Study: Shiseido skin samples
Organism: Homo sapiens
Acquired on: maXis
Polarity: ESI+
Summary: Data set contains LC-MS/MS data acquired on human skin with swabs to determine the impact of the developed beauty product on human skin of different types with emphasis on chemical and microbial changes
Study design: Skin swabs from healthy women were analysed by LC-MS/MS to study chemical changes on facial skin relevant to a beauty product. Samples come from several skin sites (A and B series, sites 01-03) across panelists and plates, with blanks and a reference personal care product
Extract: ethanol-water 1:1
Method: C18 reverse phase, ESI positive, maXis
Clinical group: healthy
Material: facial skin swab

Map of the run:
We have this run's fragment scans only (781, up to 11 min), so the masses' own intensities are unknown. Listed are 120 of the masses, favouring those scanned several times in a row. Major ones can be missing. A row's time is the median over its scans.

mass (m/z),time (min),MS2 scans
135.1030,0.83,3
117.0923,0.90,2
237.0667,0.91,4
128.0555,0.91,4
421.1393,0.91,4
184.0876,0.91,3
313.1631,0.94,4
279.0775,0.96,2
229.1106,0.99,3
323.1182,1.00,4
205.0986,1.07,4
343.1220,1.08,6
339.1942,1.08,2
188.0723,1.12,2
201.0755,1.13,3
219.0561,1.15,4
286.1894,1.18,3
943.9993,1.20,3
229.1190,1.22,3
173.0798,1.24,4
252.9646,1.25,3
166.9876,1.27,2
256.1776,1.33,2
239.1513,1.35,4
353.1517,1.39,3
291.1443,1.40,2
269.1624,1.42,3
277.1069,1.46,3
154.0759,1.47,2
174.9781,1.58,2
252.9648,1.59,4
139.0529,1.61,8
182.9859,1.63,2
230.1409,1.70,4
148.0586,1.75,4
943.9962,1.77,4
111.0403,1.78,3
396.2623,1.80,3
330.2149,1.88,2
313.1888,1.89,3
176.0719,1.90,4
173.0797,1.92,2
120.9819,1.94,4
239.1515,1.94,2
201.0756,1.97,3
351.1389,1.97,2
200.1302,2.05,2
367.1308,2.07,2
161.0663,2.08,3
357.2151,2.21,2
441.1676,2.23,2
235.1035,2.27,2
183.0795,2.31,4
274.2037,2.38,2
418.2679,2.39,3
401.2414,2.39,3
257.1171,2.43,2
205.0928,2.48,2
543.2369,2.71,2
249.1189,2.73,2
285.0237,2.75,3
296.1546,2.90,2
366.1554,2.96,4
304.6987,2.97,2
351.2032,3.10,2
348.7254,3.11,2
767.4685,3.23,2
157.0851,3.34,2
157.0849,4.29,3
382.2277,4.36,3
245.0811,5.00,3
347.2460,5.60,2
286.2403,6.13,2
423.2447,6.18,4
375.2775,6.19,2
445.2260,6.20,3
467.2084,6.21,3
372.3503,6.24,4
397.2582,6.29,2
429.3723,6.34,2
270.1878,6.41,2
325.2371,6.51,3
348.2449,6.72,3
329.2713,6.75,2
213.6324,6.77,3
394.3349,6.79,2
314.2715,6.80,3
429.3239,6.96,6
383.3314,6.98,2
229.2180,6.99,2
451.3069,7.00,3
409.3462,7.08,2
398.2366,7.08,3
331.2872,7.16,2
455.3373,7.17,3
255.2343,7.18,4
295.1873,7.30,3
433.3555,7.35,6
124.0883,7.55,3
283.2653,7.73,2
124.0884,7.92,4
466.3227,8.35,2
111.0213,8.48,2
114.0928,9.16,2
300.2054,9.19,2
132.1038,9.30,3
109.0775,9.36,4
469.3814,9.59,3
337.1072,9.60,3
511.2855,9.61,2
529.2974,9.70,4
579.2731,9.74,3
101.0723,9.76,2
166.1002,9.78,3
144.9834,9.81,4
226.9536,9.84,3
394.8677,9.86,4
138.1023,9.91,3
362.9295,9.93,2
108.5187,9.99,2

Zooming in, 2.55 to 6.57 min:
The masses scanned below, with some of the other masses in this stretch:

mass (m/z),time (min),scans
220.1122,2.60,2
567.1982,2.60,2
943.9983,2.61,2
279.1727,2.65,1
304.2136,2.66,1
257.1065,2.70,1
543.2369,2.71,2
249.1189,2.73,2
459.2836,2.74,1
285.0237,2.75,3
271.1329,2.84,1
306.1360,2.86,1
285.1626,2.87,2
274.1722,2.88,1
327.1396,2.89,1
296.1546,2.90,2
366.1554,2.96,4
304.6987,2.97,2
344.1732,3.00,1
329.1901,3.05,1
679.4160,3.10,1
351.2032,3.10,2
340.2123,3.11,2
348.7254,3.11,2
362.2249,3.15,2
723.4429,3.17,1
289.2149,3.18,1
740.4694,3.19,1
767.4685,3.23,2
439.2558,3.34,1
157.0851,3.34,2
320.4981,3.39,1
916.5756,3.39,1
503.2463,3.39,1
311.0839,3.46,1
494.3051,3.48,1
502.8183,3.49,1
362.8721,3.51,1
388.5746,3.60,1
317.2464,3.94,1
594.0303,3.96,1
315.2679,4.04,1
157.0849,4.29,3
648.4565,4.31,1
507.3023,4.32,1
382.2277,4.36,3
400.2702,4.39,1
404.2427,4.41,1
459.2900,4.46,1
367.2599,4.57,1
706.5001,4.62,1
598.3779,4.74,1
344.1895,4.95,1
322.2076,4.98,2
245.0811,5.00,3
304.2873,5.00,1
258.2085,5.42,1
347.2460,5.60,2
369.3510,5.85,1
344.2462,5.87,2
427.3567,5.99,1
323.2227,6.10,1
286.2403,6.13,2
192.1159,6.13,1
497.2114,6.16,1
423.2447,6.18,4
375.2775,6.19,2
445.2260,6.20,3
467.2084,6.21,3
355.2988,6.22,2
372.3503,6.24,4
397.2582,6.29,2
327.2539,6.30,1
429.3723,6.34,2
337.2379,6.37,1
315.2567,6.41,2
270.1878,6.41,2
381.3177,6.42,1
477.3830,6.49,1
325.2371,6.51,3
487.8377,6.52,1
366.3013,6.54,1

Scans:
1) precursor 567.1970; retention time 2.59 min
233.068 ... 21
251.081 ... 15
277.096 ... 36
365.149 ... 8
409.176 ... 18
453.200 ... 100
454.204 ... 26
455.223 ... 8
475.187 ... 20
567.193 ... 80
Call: Tentative formulas, best first: C29H31N2O10+ 0.18. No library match.

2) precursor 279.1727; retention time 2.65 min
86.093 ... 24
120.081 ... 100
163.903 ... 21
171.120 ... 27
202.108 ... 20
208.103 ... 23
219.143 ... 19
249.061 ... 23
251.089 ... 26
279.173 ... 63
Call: Best ion formula, uncertain: C15H23N2O3+. This scan alone may not settle the call. Much of the strong signal is not assigned to this ion.

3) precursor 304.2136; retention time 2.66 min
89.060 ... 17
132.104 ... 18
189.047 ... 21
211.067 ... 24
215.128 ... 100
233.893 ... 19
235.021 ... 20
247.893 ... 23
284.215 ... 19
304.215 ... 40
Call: Best ion formula, uncertain: C15H30NO5+. This scan alone may not settle the call.

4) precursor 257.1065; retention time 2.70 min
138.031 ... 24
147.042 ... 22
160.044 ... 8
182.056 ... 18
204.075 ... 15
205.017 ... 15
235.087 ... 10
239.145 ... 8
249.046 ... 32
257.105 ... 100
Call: No formula scored well. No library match.

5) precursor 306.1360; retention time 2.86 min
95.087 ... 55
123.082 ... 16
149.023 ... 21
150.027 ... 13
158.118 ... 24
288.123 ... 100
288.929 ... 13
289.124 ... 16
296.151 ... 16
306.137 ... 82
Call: Neutral losses: H2O to 288.123. Tentative formulas, best first: C16H20NO5+ 0.78. If right, neutral C16H19NO5, [M+H]+. If C16H20NO5+: assigned product ions: 288.123 C16H18NO4+, 158.118 C8H16NO2+, 149.023 C8H5O3+, 123.082 C8H11O+, 95.087 C7H11+. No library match.

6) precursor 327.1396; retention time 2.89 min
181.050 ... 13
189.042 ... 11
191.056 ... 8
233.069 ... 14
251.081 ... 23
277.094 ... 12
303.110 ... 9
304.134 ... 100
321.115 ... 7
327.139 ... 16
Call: Likely metal adduct ion. (p = 0.56)

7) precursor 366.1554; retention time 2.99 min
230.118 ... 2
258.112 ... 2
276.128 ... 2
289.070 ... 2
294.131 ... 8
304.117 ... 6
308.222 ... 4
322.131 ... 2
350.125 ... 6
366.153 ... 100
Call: No formula scored well. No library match.

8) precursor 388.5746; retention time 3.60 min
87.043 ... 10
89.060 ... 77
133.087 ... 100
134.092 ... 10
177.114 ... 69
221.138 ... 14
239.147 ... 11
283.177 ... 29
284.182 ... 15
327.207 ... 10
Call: By mass alone: 89.060 C4H9O2+, 87.043 C4H7O2+. Commonly read as 89.060 (polyethylene glycol unit), though other structures fit. No formula scored well. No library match.

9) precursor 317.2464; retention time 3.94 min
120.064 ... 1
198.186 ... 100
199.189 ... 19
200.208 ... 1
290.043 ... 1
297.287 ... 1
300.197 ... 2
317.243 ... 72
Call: [M+H]+ of C16H32N2O4, probably 2-[2-(decanoylamino)ethyl-(2-hydroxyethyl)amino]acetic acid, CCCCCCCCCC(=O)NCCN(CCO)CC(=O)O. (p = 0.77). Likely class: Carboxylic acids and derivatives.
Peak formulas, by exact mass:
198.186: C12H24NO+ (piece *CCNC(=O)CCCCCCCCC)
317.243: C16H33N2O4+ precursor
Structure candidates for C16H32N2O4 [M+H]+, most likely first:
2-[2-(decanoylamino)ethyl-(2-hydroxyethyl)amino]acetic acid, CCCCCCCCCC(=O)NCCN(CCO)CC(=O)O: 0.77
other: 0.23

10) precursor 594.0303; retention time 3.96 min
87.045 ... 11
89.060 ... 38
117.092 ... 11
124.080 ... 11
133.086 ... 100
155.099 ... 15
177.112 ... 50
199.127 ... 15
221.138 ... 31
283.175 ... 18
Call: By mass alone: 89.060 C4H9O2+, 87.045 C4H7O2+. Commonly read as 89.060 (polyethylene glycol unit), though other structures fit. No formula scored well. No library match.

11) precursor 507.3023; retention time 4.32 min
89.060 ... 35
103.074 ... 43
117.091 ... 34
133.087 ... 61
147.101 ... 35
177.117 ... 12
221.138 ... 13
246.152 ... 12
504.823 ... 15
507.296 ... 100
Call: By mass alone: 89.060 C4H9O2+. Commonly read as 89.060 (polyethylene glycol unit), though other structures fit. No formula scored well. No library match.

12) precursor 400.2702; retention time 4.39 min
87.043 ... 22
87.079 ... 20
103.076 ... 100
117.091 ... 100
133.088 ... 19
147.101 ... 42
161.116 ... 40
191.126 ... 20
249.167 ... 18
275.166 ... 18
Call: By mass alone: 87.043 C4H7O2+. No formula scored well. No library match.

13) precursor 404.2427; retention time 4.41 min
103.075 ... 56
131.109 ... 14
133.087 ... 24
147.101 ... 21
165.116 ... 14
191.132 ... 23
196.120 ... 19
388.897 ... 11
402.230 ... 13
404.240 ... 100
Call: Tentative formulas, best first: C23H34NO5+ 0.29. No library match.

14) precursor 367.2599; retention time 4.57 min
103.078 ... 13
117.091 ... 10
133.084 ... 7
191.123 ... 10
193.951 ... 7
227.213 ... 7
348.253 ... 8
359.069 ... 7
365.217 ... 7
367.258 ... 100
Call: Best ion formula, uncertain: C18H36N2NaO4+. This ion alone may not settle the call.

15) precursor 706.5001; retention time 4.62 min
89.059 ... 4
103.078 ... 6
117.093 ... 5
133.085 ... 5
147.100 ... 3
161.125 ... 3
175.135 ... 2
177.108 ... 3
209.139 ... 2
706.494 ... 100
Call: By mass alone: 117.093 C6H13O2+, 89.059 C4H9O2+. Commonly read as 89.059 (polyethylene glycol unit), though other structures fit. No formula scored well. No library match.

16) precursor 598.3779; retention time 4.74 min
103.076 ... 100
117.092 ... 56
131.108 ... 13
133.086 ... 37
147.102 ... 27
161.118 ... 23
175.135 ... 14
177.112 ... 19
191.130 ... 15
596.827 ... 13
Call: By mass alone: 131.108 C7H15O2+. Tentative formulas, best first: C28H56NO12+ 0.25. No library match.

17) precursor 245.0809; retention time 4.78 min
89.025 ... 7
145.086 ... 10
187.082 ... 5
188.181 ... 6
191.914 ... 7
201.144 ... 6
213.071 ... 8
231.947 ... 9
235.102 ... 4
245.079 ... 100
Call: Best ion formula, uncertain: C12H14NaO4+. This ion alone may not settle the call.

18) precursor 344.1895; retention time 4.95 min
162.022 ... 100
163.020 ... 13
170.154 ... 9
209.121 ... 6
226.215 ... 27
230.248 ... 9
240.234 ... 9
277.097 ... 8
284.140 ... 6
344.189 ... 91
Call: [M+Na]+ of C15H31NO4S; a weak lead is 2-[dodecanoyl(methyl)amino]ethanesulfonic acid, CCCCCCCCCCCC(=O)N(C)CCS(=O)(=O)O or something close to it. This scan alone may not settle the call. (p = 0.61).
Peak formulas, by exact mass:
170.154: C10H20NO+
209.121: C9H21O3S+
226.215: C14H28NO+
240.234: C15H30NO+
344.189: C15H31NNaO4S+ precursor

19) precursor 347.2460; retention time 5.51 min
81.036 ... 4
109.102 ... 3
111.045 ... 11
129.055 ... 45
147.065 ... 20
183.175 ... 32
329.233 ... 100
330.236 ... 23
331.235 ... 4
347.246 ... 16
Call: Likely formula C18H34O6 ([M+H]+, ion C18H35O6+). This scan alone may not settle the call. (p = 0.76).
Peak formulas, by exact mass:
111.045: C6H7O2+
129.055: C6H9O3+
147.065: C6H11O4+
183.175: C12H23O+
329.233: C18H33O5+ (H2O lost)
347.246: C18H35O6+ precursor
Structure candidates for C18H34O6 [M+H]+, most likely first:
Sorbitan monolaurate, CCCCCCCCCCCC(=O)OCC(O)C1OCC(O)C1O: 0.35
other: 0.65

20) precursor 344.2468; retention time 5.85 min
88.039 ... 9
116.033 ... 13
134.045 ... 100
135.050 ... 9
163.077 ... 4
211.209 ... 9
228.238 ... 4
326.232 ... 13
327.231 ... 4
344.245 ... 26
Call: Best ion formula, uncertain: C18H34NO5+. (p = 0.73).
Peak formulas, by exact mass:
88.039: C3H6NO2+
116.033: C4H6NO3+
134.045: C4H8NO4+
326.232: C18H32NO4+ (H2O lost)
344.245: C18H34NO5+ precursor
Structure candidates for C18H33NO5 [M+H]+, most likely first:
N-Myristoyl Aspartic acid, CCCCCCCCCCCCCC(=O)NC(CC(=O)O)C(=O)O: 0.30
2-[carboxymethyl(tetradecanoyl)amino]acetic acid, CCCCCCCCCCCCCC(=O)N(CC(=O)O)CC(=O)O: 0.04
other: 0.66

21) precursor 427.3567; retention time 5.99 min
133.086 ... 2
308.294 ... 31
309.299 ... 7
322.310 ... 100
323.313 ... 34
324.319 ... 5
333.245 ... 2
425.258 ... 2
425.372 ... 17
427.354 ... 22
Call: Best ion formula, uncertain: C24H47N2O4+. This scan alone may not settle the call. (p = 0.67).
Peak formulas, by exact mass:
308.294: C20H38NO+
322.310: C21H40NO+
427.354: C24H47N2O4+ precursor
Structure candidates for C24H46N2O4 [M+H]+, most likely first:
CCCCCCCCC=CCCCCCCCC(=O)NCCN(CCO)CC(=O)O: 0.41
other: 0.59

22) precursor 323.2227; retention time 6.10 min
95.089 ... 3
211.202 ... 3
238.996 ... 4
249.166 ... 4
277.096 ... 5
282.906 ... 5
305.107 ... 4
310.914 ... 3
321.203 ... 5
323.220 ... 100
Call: Best ion formula, uncertain: C17H32NaO4+. This ion alone may not settle the call.

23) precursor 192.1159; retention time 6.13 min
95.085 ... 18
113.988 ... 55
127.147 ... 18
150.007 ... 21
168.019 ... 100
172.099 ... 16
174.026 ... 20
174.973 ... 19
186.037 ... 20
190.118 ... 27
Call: By mass alone: 127.147 C9H19+. No formula scored well. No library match.

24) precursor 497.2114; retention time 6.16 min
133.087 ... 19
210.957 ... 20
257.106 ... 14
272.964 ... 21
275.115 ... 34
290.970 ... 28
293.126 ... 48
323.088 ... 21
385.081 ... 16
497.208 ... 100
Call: No formula scored well. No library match.

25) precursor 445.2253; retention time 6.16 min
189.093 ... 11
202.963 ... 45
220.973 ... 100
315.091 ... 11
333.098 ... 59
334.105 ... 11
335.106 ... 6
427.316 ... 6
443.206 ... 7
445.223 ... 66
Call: Tentatively Docusate, CCCCC(CC)COC(=O)CC(C(=O)OCC(CC)CCCC)S(=O)(=O)O (C20H38O7S, [M+Na]+). (p = 0.62). Likely class: Fatty Acyls.
Peak formulas, by exact mass:
220.973: C4H6NaO7S+
315.091: C12H20NaO6S+
333.098: C12H22NaO7S+
445.223: C20H38NaO7S+ precursor
Structure candidates for C20H38O7S [M+Na]+, most likely first:
Docusate, CCCCC(CC)COC(=O)CC(C(=O)OCC(CC)CCCC)S(=O)(=O)O: 0.62
CCC(C)CC(C)(C)OC(=O)CC(C(=O)OC(C)(C)CC(C)CC)S(=O)(=O)O: 0.05
CCCCCC(C)(C)OC(=O)CC(C(=O)OC(C)(C)CCCCC)S(=O)(=O)O: 0.04
CCCC(C)C(CC)OC(=O)CC(C(=O)OC(CC)C(C)CCC)S(=O)(=O)O: 0.03
other: 0.26

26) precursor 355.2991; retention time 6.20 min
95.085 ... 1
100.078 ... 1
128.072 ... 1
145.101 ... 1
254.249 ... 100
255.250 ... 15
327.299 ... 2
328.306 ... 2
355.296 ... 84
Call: Tentative formulas, best first: C20H39N2O3+ 0.21. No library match.

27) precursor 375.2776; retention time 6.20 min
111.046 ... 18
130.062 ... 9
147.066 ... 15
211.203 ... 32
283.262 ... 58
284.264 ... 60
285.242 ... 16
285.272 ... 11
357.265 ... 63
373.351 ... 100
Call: Neutral losses: H2O to 357.265. By mass alone: 111.046 C6H7O2+. No formula scored well. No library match.

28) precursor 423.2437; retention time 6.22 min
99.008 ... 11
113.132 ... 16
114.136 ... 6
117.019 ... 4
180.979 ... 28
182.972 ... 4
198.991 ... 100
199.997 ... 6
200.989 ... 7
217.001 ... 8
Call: Comes out with scan 25, and together they fit one molecule, C20H38O7S, as [M+Na]+ there and [M+H]+ here. Tentatively Docusate, CCCCC(CC)COC(=O)CC(C(=O)OCC(CC)CCCC)S(=O)(=O)O (C20H38O7S, [M+H]+). (p = 0.64). Likely class: Fatty Acyls.
Peak formulas, by exact mass:
99.008: C4H3O3+
113.132: C8H17+
180.979: C4H5O6S+
198.991: C4H7O7S+
Structure candidates for C20H38O7S [M+H]+, most likely first:
Docusate, CCCCC(CC)COC(=O)CC(C(=O)OCC(CC)CCCC)S(=O)(=O)O: 0.64
CC(COC(=O)CC(C(=O)OCC(C)CC(C)(C)C)S(=O)(=O)O)CC(C)(C)C: 0.04
CC(C)CCCC(C)OC(=O)CC(C(=O)OC(C)CCCC(C)C)S(=O)(=O)O: 0.04
1,4-dioctoxy-1,4-dioxobutane-2-sulfonic acid, CCCCCCCCOC(=O)CC(C(=O)OCCCCCCCC)S(=O)(=O)O: 0.03
1,4-di(octan-3-yloxy)-1,4-dioxobutane-2-sulfonic acid, CCCCCC(CC)OC(=O)CC(C(=O)OC(CC)CCCCC)S(=O)(=O)O: 0.03
other: 0.22

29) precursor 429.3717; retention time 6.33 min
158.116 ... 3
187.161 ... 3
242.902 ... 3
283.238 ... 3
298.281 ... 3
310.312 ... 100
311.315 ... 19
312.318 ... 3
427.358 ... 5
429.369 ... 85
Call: [M+H]+ of C24H48N2O4; a weak lead is CCCCCCCCCCCCCCCCCC(=O)NCCN(CCO)CC(=O)O or something close to it. (p = 0.63). Likely class: Carboxylic acids and derivatives. This scan alone may not settle the call.
Peak formulas, by exact mass:
310.312: C20H40NO+
429.369: C24H49N2O4+ precursor

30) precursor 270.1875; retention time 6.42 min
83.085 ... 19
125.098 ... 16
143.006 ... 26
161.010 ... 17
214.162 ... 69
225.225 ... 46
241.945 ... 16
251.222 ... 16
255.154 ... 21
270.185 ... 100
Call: Ion formula C18H24NO+; adduct and structure open. This scan alone may not settle the call. Much of the strong signal is not assigned to this ion.

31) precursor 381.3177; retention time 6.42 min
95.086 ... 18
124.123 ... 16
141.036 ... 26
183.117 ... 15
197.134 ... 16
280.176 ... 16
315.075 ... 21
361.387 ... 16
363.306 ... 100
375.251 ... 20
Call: Neutral losses: H2O to 363.306. Tentative formulas, best first: C27H41O+ 0.70. If C27H41O+: peaks explained: 363.306 C27H39+, 197.134 C15H17+, 183.117 C14H15+, 95.086 C7H11+. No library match.

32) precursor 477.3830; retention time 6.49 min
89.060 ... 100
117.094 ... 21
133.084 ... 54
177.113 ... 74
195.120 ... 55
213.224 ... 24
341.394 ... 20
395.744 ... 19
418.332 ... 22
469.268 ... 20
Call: By mass alone: 89.060 C4H9O2+. Commonly read as 89.060 (polyethylene glycol unit), though other structures fit. No formula scored well. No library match.

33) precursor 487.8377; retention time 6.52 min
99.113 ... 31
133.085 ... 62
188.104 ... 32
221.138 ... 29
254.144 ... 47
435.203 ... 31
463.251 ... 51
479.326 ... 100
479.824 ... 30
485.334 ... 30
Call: No formula scored well. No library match.

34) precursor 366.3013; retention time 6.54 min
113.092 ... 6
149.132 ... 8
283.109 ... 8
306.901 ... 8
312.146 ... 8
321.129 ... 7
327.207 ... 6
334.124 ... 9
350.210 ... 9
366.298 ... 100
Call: Ion formula C20H41NNaO3+; adduct and structure open. This ion alone may not settle the call.

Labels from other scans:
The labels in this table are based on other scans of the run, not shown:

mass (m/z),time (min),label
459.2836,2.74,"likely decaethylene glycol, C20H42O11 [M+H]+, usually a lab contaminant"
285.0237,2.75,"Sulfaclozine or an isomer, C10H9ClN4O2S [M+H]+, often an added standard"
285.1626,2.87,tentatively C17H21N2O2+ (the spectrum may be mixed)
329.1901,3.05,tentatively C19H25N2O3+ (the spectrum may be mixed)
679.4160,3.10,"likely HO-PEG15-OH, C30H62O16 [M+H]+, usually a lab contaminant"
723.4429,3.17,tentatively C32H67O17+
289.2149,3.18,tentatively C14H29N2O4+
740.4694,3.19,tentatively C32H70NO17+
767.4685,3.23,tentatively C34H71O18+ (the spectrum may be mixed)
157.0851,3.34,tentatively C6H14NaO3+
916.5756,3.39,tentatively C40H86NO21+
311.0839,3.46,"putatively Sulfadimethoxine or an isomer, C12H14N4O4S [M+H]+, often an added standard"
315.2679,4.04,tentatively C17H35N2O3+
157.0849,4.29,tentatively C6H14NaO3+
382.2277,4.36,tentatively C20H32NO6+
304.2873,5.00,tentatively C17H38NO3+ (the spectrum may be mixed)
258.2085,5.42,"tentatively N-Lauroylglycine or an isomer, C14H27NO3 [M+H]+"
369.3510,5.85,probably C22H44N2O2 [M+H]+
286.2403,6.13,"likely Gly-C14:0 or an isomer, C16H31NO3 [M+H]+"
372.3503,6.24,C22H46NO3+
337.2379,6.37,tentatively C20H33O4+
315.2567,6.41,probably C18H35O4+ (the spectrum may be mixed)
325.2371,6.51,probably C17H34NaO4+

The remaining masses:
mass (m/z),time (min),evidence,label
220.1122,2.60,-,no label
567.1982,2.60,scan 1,no label
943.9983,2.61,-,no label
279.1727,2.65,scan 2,tentatively C15H23N2O3+ (the spectrum may be mixed)
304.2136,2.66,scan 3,tentatively C15H30NO5+
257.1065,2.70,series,"probably an ethoxylated polymer, in a series 44.026 Da apart in neutral mass"
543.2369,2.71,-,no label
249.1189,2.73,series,"probably an ethoxylated polymer, in a series 44.026 Da apart in neutral mass"
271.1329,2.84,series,"probably an ethoxylated polymer, in a series 44.026 Da apart in neutral mass"
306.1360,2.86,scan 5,no label
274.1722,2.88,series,"probably an ethoxylated polymer, in a series 44.026 Da apart in neutral mass"
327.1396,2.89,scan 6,probably a metal adduct ion
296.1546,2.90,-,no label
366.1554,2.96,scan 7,no label
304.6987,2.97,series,"probably an ethoxylated polymer, in a series 44.026 Da apart in neutral mass"
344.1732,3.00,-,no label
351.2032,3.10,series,"probably an ethoxylated polymer, in a series 44.026 Da apart in neutral mass"
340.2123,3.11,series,"probably an ethoxylated polymer, in a series 44.026 Da apart in neutral mass"
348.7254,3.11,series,"probably an ethoxylated polymer, in a series 44.026 Da apart in neutral mass"
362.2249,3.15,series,"probably an ethoxylated polymer, in a series 44.026 Da apart in neutral mass"
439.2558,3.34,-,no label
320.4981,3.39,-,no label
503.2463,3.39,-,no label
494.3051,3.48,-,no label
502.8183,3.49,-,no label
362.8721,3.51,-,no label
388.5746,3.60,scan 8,no label
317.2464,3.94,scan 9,"likely 2-[2-(decanoylamino)ethyl-(2-hydroxyethyl)amino]acetic acid, C16H32N2O4 [M+H]+, usually a lab contaminant"
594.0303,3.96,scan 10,no label
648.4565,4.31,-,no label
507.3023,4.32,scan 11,no label
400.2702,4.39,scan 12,no label
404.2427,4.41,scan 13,no label
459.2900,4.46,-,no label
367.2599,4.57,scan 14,tentatively C18H36N2NaO4+
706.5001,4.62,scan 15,no label
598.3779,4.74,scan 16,no label
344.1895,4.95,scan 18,"tentatively 2-[dodecanoyl(methyl)amino]ethanesulfonic acid or an isomer, C15H31NO4S [M+Na]+, usually a lab contaminant"
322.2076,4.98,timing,"probably [M+H]+ of the molecule that gives 344.1895 (C15H31NO4S), usually a lab contaminant"
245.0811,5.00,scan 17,tentatively C12H14NaO4+
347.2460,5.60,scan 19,probably C18H34O6 [M+H]+
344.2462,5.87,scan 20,tentatively C18H34NO5+
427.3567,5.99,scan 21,tentatively C24H47N2O4+
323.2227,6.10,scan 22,tentatively C17H32NaO4+
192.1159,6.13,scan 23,no label
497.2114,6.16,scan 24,no label
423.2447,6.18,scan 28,"tentatively Docusate, C20H38O7S [M+H]+, usually a lab contaminant"
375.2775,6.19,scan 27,no label
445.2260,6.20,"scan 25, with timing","probably [M+Na]+ of the molecule that gives 423.2447 (tentatively Docusate), usually a lab contaminant"
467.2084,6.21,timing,"probably [M+2Na-H]+ of the molecule that gives 423.2447 (tentatively Docusate), usually a lab contaminant"
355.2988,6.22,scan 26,no label
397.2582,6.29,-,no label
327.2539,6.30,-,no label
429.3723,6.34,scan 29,"tentatively CCCCCCCCCCCCCCCCCC(=O)NCCN(CCO)CC(=O)O or an isomer, C24H48N2O4 [M+H]+, usually a lab contaminant"
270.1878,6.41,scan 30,probably C18H24NO+ (the spectrum may be mixed)
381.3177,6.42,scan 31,no label
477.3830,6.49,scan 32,no label
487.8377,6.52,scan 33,no label
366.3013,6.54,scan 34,probably C20H41NNaO3+

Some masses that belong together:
- At 4.95 min, 2 masses probably come from one molecule, tentatively 2-[dodecanoyl(methyl)amino]ethanesulfonic acid or an isomer (C15H31NO4S), usually a lab contaminant: 344.1895 [M+Na]+ and 322.2076 [M+H]+.
- At 6.18 min, 3 masses probably come from one molecule, tentatively Docusate (C20H38O7S), usually a lab contaminant: 423.2447 [M+H]+, 445.2260 [M+Na]+ and 467.2084 [M+2Na-H]+.